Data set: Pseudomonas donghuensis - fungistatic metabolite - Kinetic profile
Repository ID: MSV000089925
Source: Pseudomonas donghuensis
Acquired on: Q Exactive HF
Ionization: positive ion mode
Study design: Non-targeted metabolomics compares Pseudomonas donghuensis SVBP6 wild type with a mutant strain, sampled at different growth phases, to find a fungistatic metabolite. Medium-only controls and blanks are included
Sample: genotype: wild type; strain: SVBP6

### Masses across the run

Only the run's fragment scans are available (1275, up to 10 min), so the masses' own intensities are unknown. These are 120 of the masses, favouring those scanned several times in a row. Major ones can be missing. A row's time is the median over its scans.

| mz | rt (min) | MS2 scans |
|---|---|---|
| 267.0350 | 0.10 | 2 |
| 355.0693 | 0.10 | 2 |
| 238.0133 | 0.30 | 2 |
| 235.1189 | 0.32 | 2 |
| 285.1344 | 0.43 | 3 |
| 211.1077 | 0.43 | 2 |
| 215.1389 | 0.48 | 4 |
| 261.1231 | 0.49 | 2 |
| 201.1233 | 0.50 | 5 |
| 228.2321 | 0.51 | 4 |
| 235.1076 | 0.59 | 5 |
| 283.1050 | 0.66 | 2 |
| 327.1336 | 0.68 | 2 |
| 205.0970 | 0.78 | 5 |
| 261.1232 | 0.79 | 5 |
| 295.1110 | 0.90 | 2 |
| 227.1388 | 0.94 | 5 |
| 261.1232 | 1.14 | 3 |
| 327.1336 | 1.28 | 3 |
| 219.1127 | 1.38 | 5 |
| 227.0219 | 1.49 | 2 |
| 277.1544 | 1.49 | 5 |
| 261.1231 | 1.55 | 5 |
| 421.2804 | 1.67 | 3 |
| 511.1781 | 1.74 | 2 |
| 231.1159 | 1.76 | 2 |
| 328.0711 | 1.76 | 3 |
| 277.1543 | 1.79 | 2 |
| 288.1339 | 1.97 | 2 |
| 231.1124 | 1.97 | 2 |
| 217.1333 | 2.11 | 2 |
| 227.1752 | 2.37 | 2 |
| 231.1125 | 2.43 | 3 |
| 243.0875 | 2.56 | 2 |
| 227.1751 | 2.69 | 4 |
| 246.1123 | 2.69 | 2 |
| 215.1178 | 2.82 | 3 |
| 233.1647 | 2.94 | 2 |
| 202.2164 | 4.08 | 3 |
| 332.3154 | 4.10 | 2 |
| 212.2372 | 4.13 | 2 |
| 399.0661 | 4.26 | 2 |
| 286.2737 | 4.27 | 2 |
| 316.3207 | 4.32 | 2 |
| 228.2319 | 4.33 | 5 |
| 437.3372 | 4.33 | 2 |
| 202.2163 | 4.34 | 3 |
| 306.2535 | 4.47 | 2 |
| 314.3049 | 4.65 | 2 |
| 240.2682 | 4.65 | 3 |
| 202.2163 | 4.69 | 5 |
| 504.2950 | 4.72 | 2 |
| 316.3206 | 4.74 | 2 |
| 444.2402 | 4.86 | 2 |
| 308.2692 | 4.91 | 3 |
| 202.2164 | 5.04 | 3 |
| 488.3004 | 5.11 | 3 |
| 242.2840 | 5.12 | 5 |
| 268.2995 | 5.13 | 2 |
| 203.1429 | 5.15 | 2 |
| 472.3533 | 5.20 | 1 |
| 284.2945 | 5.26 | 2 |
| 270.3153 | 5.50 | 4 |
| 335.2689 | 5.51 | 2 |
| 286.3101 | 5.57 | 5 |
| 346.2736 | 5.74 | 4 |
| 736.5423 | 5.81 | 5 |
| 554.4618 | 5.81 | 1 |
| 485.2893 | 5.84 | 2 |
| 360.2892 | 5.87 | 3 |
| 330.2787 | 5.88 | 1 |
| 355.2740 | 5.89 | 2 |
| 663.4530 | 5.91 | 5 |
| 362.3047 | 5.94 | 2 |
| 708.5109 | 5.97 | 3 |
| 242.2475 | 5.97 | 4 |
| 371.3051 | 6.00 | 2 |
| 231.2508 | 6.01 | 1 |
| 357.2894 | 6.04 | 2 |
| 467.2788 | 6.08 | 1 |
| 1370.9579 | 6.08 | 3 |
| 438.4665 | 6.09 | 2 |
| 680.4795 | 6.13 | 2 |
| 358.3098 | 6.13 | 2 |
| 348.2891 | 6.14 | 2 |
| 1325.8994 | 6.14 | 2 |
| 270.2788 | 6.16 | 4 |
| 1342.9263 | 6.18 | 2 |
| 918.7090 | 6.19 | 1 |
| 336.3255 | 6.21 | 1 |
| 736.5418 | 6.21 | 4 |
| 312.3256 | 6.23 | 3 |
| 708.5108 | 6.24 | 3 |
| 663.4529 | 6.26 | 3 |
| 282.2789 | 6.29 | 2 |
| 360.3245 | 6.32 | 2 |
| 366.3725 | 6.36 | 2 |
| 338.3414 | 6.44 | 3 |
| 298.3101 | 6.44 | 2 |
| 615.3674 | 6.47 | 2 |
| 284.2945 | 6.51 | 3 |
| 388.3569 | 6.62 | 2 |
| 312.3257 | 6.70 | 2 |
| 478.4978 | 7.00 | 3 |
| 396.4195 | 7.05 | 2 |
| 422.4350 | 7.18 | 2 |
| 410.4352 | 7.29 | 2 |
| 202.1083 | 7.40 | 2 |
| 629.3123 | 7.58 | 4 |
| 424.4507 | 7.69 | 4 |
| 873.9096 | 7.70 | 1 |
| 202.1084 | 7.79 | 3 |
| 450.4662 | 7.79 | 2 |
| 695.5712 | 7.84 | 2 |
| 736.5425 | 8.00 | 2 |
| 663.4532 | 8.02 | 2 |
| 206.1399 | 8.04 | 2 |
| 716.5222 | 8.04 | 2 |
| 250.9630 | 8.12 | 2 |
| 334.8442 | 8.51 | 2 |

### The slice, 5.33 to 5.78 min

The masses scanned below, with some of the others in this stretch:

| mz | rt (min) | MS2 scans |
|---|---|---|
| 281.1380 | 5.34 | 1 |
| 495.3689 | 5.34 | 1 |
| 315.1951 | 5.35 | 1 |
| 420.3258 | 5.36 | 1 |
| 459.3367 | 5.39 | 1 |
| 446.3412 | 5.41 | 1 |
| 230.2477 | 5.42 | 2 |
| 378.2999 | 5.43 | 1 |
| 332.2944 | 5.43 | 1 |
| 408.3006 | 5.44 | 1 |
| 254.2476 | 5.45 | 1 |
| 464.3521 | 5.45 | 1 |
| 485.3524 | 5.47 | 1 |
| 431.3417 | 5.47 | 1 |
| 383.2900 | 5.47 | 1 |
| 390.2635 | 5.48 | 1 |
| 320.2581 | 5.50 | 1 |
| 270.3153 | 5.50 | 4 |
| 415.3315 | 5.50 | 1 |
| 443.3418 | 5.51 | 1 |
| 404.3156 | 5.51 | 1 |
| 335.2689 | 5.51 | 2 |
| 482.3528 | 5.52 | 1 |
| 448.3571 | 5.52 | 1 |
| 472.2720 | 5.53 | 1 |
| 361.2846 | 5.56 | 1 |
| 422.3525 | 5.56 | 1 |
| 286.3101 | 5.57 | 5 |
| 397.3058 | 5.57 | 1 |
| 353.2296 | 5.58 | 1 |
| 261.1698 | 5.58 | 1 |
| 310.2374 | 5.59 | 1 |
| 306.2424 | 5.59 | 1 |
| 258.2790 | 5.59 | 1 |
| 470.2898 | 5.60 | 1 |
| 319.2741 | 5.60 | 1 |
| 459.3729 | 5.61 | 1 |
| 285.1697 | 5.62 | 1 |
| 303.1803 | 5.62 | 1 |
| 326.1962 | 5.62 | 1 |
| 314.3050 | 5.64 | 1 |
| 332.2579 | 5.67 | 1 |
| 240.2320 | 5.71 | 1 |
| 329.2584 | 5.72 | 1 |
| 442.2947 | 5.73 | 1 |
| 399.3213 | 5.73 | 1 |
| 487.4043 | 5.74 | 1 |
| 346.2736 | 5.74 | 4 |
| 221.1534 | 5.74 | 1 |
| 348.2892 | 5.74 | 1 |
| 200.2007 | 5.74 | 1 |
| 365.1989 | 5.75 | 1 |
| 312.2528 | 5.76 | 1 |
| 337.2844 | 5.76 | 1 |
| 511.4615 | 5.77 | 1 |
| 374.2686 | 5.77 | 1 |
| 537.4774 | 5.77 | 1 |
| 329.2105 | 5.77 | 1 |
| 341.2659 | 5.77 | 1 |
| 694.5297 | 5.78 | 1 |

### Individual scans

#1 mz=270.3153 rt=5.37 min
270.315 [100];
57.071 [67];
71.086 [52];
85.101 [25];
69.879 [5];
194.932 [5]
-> The ion is C18H40N+.
Fragment ions:
- 270.315 = C18H40N+ (precursor)
- 85.101 = C6H13+
- 71.086 = C5H11+
- 57.071 = C4H9+

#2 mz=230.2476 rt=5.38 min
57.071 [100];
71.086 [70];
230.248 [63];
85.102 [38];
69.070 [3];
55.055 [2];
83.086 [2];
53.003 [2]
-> The ion is C14H32NO+.
Fragment ions:
- 230.248 = C14H32NO+ (precursor)
- 85.102 = C6H13+
- 71.086 = C5H11+
- 57.071 = C4H9+

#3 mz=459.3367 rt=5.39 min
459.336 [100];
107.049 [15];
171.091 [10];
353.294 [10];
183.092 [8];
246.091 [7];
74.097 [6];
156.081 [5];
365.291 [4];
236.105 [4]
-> Tentative composition C31H43N2O+.
Fragment ions:
- 459.336 = C31H43N2O+ (precursor)
- 353.294 = C24H37N2+
- 246.091 = C17H12NO+
- 183.092 = C12H11N2+
- 171.091 = C11H11N2+
- 156.081 = C11H10N+
- 107.049 = C7H7O+
- 74.097 = C4H12N+

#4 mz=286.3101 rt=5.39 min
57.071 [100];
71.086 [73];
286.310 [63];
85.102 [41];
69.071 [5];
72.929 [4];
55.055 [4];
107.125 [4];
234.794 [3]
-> The ion is C18H40NO+.
Fragment ions:
- 286.310 = C18H40NO+ (precursor)
- 85.102 = C6H13+
- 71.086 = C5H11+
- 69.071 = C5H9+
- 57.071 = C4H9+

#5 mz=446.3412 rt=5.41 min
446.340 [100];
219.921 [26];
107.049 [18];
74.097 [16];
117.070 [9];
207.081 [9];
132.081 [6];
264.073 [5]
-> Fragments with one fitting formula: 132.081 C9H10N+, 117.070 C9H9+, 107.049 C7H7O+, 74.097 C4H12N+.

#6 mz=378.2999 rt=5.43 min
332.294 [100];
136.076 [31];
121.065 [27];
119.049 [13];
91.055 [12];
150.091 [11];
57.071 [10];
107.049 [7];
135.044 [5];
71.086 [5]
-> The ion is C23H40NO3+.
Fragment ions:
- 332.294 = C22H38NO+ (CH2O2 lost)
- 150.091 = C9H12NO+
- 136.076 = C8H10NO+
- 135.044 = C8H7O2+
- 121.065 = C8H9O+
- 119.049 = C8H7O+
- 107.049 = C7H7O+
- 91.055 = C7H7+
- 71.086 = C5H11+
- 57.071 = C4H9+

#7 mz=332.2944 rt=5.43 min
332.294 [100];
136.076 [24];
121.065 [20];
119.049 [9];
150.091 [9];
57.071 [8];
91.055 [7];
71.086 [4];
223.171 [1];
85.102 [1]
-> The ion is C22H38NO+.
Fragment ions:
- 332.294 = C22H38NO+ (precursor)
- 150.091 = C9H12NO+
- 136.076 = C8H10NO+
- 121.065 = C8H9O+
- 119.049 = C8H7O+
- 91.055 = C7H7+
- 85.102 = C6H13+
- 71.086 = C5H11+
- 57.071 = C4H9+

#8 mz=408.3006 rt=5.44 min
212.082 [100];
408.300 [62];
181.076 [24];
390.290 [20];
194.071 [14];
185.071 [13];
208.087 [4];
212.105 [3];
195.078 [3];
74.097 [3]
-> The ion is C26H38N3O+.
Fragment ions:
- 408.300 = C26H38N3O+ (precursor)
- 390.290 = C26H36N3+ (H2O lost)
- 212.082 = C12H10N3O+
- 208.087 = C13H10N3+
- 194.071 = C12H8N3+
- 185.071 = C11H9N2O+
- 181.076 = C12H9N2+

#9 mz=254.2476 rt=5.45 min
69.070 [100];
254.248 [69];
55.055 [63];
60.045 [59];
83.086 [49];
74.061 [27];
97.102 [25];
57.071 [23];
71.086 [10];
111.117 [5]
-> The ion is C16H32NO+.
Fragment ions:
- 254.248 = C16H32NO+ (precursor)
- 111.117 = C8H15+
- 97.102 = C7H13+
- 83.086 = C6H11+
- 74.061 = C3H8NO+
- 71.086 = C5H11+
- 69.070 = C5H9+
- 60.045 = C2H6NO+
- 57.071 = C4H9+
- 55.055 = C4H7+
Ranked candidates for C16H31NO [M+H]+:
- 0.22 N-[(E)-tetradec-2-enyl]acetamide, CCCCCCCCCCCC=CCNC(C)=O
- 0.78 not listed

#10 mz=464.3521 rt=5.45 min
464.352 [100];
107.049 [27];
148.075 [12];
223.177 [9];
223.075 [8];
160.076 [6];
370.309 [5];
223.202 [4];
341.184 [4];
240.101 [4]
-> Fragments with one fitting formula: 148.075 C9H10NO+, 107.049 C7H7O+.

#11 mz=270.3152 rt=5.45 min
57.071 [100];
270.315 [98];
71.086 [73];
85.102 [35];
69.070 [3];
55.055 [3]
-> The ion is C18H40N+.
Fragment ions:
- 270.315 = C18H40N+ (precursor)
- 85.102 = C6H13+
- 71.086 = C5H11+
- 57.071 = C4H9+

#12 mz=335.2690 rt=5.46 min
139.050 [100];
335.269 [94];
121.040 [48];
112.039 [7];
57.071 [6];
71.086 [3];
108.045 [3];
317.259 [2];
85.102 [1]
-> C20H35N2O2+; most likely C20H34N2O2 as [M+H]+. No structure assigned.
Fragment ions:
- 335.269 = C20H35N2O2+ (precursor)
- 139.050 = C6H7N2O2+
- 121.040 = C6H5N2O+
- 112.039 = C5H6NO2+
- 57.071 = C4H9+

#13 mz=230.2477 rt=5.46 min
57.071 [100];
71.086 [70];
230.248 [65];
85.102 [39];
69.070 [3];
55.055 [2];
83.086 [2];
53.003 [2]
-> The ion is C14H32NO+.
Fragment ions:
- 230.248 = C14H32NO+ (precursor)
- 85.102 = C6H13+
- 71.086 = C5H11+
- 57.071 = C4H9+

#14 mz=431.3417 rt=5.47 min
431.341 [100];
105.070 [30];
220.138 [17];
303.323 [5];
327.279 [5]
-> The ion is C30H43N2+.
Fragment ions:
- 431.341 = C30H43N2+ (precursor)
- 327.279 = C22H35N2+
- 105.070 = C8H9+

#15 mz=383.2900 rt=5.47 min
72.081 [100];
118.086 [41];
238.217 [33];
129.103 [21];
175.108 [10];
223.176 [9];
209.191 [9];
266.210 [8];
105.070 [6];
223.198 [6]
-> C21H39N2O4+; most likely C21H38N2O4 as [M+H]+. No structure assigned.
Fragment ions:
- 238.217 = C15H28NO+
- 209.191 = C14H25O+
- 175.108 = C7H15N2O3+
- 129.103 = C6H13N2O+
- 118.086 = C5H12NO2+
- 105.070 = C8H9+
- 72.081 = C4H10N+

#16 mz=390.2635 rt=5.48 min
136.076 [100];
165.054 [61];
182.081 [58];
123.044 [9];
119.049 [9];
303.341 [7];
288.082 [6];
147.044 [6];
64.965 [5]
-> Tentatively the lipid FA 14:1 amide of tyrosine (C23H35NO4, [M+H]+).
Fragment ions:
- 182.081 = C9H12NO3+
- 165.054 = C9H9O3+
- 147.044 = C9H7O2+
- 136.076 = C8H10NO+
- 123.044 = C7H7O2+
- 119.049 = C8H7O+

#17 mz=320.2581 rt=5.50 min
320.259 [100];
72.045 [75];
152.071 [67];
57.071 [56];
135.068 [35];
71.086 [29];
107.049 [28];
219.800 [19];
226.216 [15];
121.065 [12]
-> The ion is C20H34NO2+.
Fragment ions:
- 320.259 = C20H34NO2+ (precursor)
- 226.216 = C14H28NO+ (C6H6O lost)
- 152.071 = C8H10NO2+
- 135.068 = C8H9NO+•
- 121.065 = C8H9O+
- 107.049 = C7H7O+
- 72.045 = C3H6NO+
- 71.086 = C5H11+
- 57.071 = C4H9+

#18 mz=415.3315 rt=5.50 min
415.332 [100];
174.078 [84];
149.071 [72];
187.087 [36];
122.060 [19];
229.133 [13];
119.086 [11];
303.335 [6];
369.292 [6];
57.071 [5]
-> Tentative composition C26H43N2O2+.
Fragment ions:
- 415.332 = C26H43N2O2+ (precursor)
- 229.133 = C14H17N2O+
- 187.087 = C11H11N2O+
- 174.078 = C10H10N2O+•
- 149.071 = C8H9N2O+
- 122.060 = C7H8NO+
- 119.086 = C9H11+
- 57.071 = C4H9+

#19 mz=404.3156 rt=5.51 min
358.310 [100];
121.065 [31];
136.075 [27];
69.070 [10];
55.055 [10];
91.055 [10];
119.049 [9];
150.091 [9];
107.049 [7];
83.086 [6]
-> C25H42NO3+; most likely C25H41NO3 as [M+H]+. No structure assigned.
Fragment ions:
- 358.310 = C24H40NO+ (CH2O2 lost)
- 150.091 = C9H12NO+
- 136.075 = C8H10NO+
- 121.065 = C8H9O+
- 119.049 = C8H7O+
- 107.049 = C7H7O+
- 91.055 = C7H7+
- 83.086 = C6H11+
- 69.070 = C5H9+
- 55.055 = C4H7+
Ranked candidates for C25H41NO3 [M+H]+:
- 0.19 CCCCCCC=CCCCCCCCCNC(Cc1ccc(O)cc1)C(=O)O (in silico)
- 0.81 not listed

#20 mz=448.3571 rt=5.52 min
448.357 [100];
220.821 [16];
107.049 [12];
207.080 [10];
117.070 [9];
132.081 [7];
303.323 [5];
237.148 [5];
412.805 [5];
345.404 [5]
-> Fragments with one fitting formula: 132.081 C9H10N+, 117.070 C9H9+, 107.049 C7H7O+.

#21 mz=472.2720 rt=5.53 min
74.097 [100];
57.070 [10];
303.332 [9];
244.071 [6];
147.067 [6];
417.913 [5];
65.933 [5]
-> Fragments with one fitting formula: 74.097 C4H12N+, 57.070 C4H9+.

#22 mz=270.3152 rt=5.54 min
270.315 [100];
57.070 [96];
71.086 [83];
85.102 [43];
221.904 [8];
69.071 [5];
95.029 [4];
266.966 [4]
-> The ion is C18H40N+.
Fragment ions:
- 270.315 = C18H40N+ (precursor)
- 85.102 = C6H13+
- 71.086 = C5H11+
- 69.071 = C5H9+
- 57.070 = C4H9+

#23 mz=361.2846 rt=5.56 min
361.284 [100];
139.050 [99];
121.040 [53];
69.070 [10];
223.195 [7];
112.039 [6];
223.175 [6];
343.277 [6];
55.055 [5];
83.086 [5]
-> Tentative composition C22H37N2O2+.
Fragment ions:
- 361.284 = C22H37N2O2+ (precursor)
- 139.050 = C6H7N2O2+
- 121.040 = C6H5N2O+
- 112.039 = C5H6NO2+
- 83.086 = C6H11+
- 69.070 = C5H9+
- 55.055 = C4H7+

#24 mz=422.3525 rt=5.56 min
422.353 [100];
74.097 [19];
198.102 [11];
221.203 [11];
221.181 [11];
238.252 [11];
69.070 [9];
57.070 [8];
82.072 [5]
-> Fragments with one fitting formula: 74.097 C4H12N+, 69.070 C5H9+.

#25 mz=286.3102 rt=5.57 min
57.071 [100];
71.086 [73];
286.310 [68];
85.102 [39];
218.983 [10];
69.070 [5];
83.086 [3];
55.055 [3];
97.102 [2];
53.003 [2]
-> The ion is C18H40NO+.
Fragment ions:
- 286.310 = C18H40NO+ (precursor)
- 85.102 = C6H13+
- 71.086 = C5H11+
- 69.070 = C5H9+
- 57.071 = C4H9+

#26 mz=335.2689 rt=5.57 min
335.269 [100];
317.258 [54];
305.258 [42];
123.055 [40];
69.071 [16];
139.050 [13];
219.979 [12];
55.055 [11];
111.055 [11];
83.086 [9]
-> The ion is C20H35N2O2+.
Fragment ions:
- 335.269 = C20H35N2O2+ (precursor)
- 317.258 = C20H33N2O+ (H2O lost)
- 305.258 = C19H33N2O+ (CH2O lost)
- 139.050 = C6H7N2O2+
- 123.055 = C6H7N2O+
- 111.055 = C5H7N2O+
- 83.086 = C6H11+
- 69.071 = C5H9+
- 55.055 = C4H7+

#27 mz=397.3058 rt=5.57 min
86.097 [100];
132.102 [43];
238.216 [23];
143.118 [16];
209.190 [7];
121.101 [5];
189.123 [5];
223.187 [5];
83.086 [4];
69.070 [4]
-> C22H41N2O4+; most likely C22H40N2O4 as [M+H]+. No structure assigned.
Fragment ions:
- 238.216 = C15H28NO+
- 209.190 = C14H25O+
- 189.123 = C8H17N2O3+
- 143.118 = C7H15N2O+
- 132.102 = C6H14NO2+
- 121.101 = C9H13+
- 86.097 = C5H12N+
- 83.086 = C6H11+

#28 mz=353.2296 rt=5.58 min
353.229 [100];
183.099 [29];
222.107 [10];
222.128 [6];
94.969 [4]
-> Tentative composition C18H34NaO5+.
Fragment ions:
- 353.229 = C18H34NaO5+ (precursor)
- 183.099 = C8H16NaO3+

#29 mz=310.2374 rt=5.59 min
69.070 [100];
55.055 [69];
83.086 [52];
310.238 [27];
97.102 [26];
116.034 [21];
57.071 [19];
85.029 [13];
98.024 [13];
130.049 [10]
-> The ion is C18H32NO3+.
Fragment ions:
- 310.238 = C18H32NO3+ (precursor)
- 130.049 = C5H8NO3+
- 116.034 = C4H6NO3+
- 98.024 = C4H4NO2+
- 97.102 = C7H13+
- 85.029 = C4H5O2+
- 83.086 = C6H11+
- 69.070 = C5H9+
- 57.071 = C4H9+
- 55.055 = C4H7+

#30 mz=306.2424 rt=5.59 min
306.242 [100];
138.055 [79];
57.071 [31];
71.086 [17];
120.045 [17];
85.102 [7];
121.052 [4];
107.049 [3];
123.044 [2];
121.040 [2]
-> The ion is C19H32NO2+.
Fragment ions:
- 306.242 = C19H32NO2+ (precursor)
- 138.055 = C7H8NO2+
- 120.045 = C7H6NO+
- 107.049 = C7H7O+
- 85.102 = C6H13+
- 71.086 = C5H11+
- 57.071 = C4H9+

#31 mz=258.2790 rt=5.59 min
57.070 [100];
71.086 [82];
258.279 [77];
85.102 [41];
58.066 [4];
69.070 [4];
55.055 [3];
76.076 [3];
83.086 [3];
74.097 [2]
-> The ion is C16H36NO+.
Fragment ions:
- 258.279 = C16H36NO+ (precursor)
- 85.102 = C6H13+
- 71.086 = C5H11+
- 69.070 = C5H9+
- 58.066 = C3H8N+
- 57.070 = C4H9+

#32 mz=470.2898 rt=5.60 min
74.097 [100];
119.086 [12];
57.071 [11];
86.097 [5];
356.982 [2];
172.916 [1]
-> Ranked ion formulas (unconfirmed): C28H40NO5+ 0.80. Top candidate: [M+H]+ of C28H39NO5. If C28H40NO5+: peaks explained: 119.086 C9H11+, 86.097 C5H12N+, 74.097 C4H12N+, 57.071 C4H9+.

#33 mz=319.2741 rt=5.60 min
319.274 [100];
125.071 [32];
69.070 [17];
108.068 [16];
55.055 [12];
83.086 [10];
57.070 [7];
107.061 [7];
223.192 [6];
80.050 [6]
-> Tentative composition C20H35N2O+.
Fragment ions:
- 319.274 = C20H35N2O+ (precursor)
- 125.071 = C6H9N2O+
- 108.068 = C6H8N2+•
- 107.061 = C6H7N2+
- 83.086 = C6H11+
- 80.050 = C5H6N+
- 69.070 = C5H9+
- 57.070 = C4H9+
- 55.055 = C4H7+
Ranked candidates for C20H34N2O [M+H]+:
- 0.11 5-(3-octylcyclohexyl)oxybenzene-1,3-diamine, CCCCCCCCC1CCCC(Oc2cc(N)cc(N)c2)C1
- 0.89 not listed

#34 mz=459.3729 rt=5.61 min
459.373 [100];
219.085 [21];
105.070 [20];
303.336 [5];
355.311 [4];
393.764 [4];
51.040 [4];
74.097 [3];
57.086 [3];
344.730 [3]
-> Fragments with one fitting formula: 105.070 C8H9+, 74.097 C4H12N+.

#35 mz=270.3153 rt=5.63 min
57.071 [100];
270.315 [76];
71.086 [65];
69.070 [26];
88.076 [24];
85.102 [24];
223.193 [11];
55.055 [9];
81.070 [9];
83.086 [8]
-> The ion is C18H40N+.
Fragment ions:
- 270.315 = C18H40N+ (precursor)
- 85.102 = C6H13+
- 83.086 = C6H11+
- 71.086 = C5H11+
- 69.070 = C5H9+
- 57.071 = C4H9+
- 55.055 = C4H7+

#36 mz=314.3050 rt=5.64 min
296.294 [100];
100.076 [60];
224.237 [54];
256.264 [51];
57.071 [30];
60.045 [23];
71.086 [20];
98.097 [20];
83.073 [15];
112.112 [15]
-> C19H40NO2+; most likely C19H39NO2 as [M+H]+. No structure assigned.
Fragment ions:
- 296.294 = C19H38NO+ (H2O lost)
- 256.264 = C16H34NO+ (C3H6O lost)
- 224.237 = C15H30N+ (C4H10O2 lost)
- 112.112 = C7H14N+
- 100.076 = C5H10NO+
- 98.097 = C6H12N+
- 71.086 = C5H11+
- 60.045 = C2H6NO+
- 57.071 = C4H9+

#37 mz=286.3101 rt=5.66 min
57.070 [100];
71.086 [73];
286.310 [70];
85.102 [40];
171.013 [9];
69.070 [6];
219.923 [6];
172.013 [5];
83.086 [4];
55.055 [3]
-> The ion is C18H40NO+.
Fragment ions:
- 286.310 = C18H40NO+ (precursor)
- 85.102 = C6H13+
- 83.086 = C6H11+
- 71.086 = C5H11+
- 69.070 = C5H9+
- 57.070 = C4H9+

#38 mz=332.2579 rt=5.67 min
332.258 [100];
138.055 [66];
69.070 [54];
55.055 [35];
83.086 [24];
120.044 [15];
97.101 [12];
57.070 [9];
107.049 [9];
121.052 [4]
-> The ion is C21H34NO2+.
Fragment ions:
- 332.258 = C21H34NO2+ (precursor)
- 138.055 = C7H8NO2+
- 120.044 = C7H6NO+
- 107.049 = C7H7O+
- 97.101 = C7H13+
- 83.086 = C6H11+
- 69.070 = C5H9+
- 57.070 = C4H9+
- 55.055 = C4H7+

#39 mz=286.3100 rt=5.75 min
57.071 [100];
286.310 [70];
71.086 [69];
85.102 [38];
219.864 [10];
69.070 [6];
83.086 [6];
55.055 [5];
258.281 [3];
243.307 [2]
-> The ion is C18H40NO+.
Fragment ions:
- 286.310 = C18H40NO+ (precursor)
- 85.102 = C6H13+
- 83.086 = C6H11+
- 71.086 = C5H11+
- 69.070 = C5H9+
- 57.071 = C4H9+
- 55.055 = C4H7+

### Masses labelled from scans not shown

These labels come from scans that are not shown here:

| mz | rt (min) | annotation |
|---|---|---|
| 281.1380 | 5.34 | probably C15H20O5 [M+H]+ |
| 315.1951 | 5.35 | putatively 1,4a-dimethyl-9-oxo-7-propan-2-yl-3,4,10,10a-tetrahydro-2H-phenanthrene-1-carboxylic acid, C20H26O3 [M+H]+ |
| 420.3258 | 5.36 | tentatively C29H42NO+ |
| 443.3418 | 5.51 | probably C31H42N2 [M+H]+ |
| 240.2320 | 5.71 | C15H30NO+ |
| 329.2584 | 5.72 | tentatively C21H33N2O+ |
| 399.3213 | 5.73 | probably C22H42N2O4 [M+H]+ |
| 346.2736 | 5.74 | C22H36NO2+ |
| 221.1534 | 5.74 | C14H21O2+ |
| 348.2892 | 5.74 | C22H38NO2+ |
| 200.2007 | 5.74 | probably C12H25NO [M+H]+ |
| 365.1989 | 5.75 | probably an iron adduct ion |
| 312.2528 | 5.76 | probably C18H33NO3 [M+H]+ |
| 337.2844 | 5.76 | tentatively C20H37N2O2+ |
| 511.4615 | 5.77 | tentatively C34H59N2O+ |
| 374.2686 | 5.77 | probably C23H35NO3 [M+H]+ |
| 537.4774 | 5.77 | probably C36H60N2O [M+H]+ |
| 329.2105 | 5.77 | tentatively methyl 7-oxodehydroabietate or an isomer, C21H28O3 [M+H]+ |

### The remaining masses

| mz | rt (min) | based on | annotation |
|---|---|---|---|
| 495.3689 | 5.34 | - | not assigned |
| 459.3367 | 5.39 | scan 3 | tentatively C31H43N2O+ |
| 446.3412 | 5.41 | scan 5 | not assigned |
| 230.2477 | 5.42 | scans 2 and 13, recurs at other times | C14H32NO+ (perhaps background, or a peak's tail) |
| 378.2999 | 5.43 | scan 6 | C23H40NO3+ |
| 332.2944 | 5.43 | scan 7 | C22H38NO+ |
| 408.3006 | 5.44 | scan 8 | C26H38N3O+ |
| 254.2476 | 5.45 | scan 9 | C16H32NO+ |
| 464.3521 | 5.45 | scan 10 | not assigned |
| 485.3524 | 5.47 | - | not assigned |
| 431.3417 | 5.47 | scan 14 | C30H43N2+ |
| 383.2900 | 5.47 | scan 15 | probably C21H38N2O4 [M+H]+ |
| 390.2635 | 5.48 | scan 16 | tentatively FA 14:1 amide of tyrosine, C23H35NO4 [M+H]+ |
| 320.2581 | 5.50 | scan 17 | C20H34NO2+ |
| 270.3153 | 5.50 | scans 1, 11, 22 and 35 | C18H40N+ |
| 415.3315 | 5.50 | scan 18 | tentatively C26H43N2O2+ |
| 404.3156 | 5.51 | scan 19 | probably C25H41NO3 [M+H]+ |
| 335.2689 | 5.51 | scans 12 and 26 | probably C20H34N2O2 [M+H]+ |
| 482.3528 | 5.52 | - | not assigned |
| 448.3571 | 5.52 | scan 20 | not assigned |
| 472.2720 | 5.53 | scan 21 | not assigned |
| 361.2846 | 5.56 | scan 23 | tentatively C22H37N2O2+ |
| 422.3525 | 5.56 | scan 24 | not assigned |
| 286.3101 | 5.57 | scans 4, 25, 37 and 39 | C18H40NO+ |
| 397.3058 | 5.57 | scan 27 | probably C22H40N2O4 [M+H]+ |
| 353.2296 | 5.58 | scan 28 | tentatively C18H34NaO5+ |
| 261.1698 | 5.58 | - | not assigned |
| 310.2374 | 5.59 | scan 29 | C18H32NO3+ |
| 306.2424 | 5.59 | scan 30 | C19H32NO2+ |
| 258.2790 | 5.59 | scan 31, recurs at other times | C16H36NO+ (perhaps background, or a peak's tail) |
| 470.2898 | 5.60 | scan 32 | not assigned |
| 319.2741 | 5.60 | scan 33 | tentatively C20H35N2O+ |
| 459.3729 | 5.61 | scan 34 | not assigned |
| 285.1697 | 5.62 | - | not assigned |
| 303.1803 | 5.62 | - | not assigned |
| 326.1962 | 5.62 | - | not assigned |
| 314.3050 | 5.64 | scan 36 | probably C19H39NO2 [M+H]+ |
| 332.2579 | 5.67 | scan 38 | C21H34NO2+ |
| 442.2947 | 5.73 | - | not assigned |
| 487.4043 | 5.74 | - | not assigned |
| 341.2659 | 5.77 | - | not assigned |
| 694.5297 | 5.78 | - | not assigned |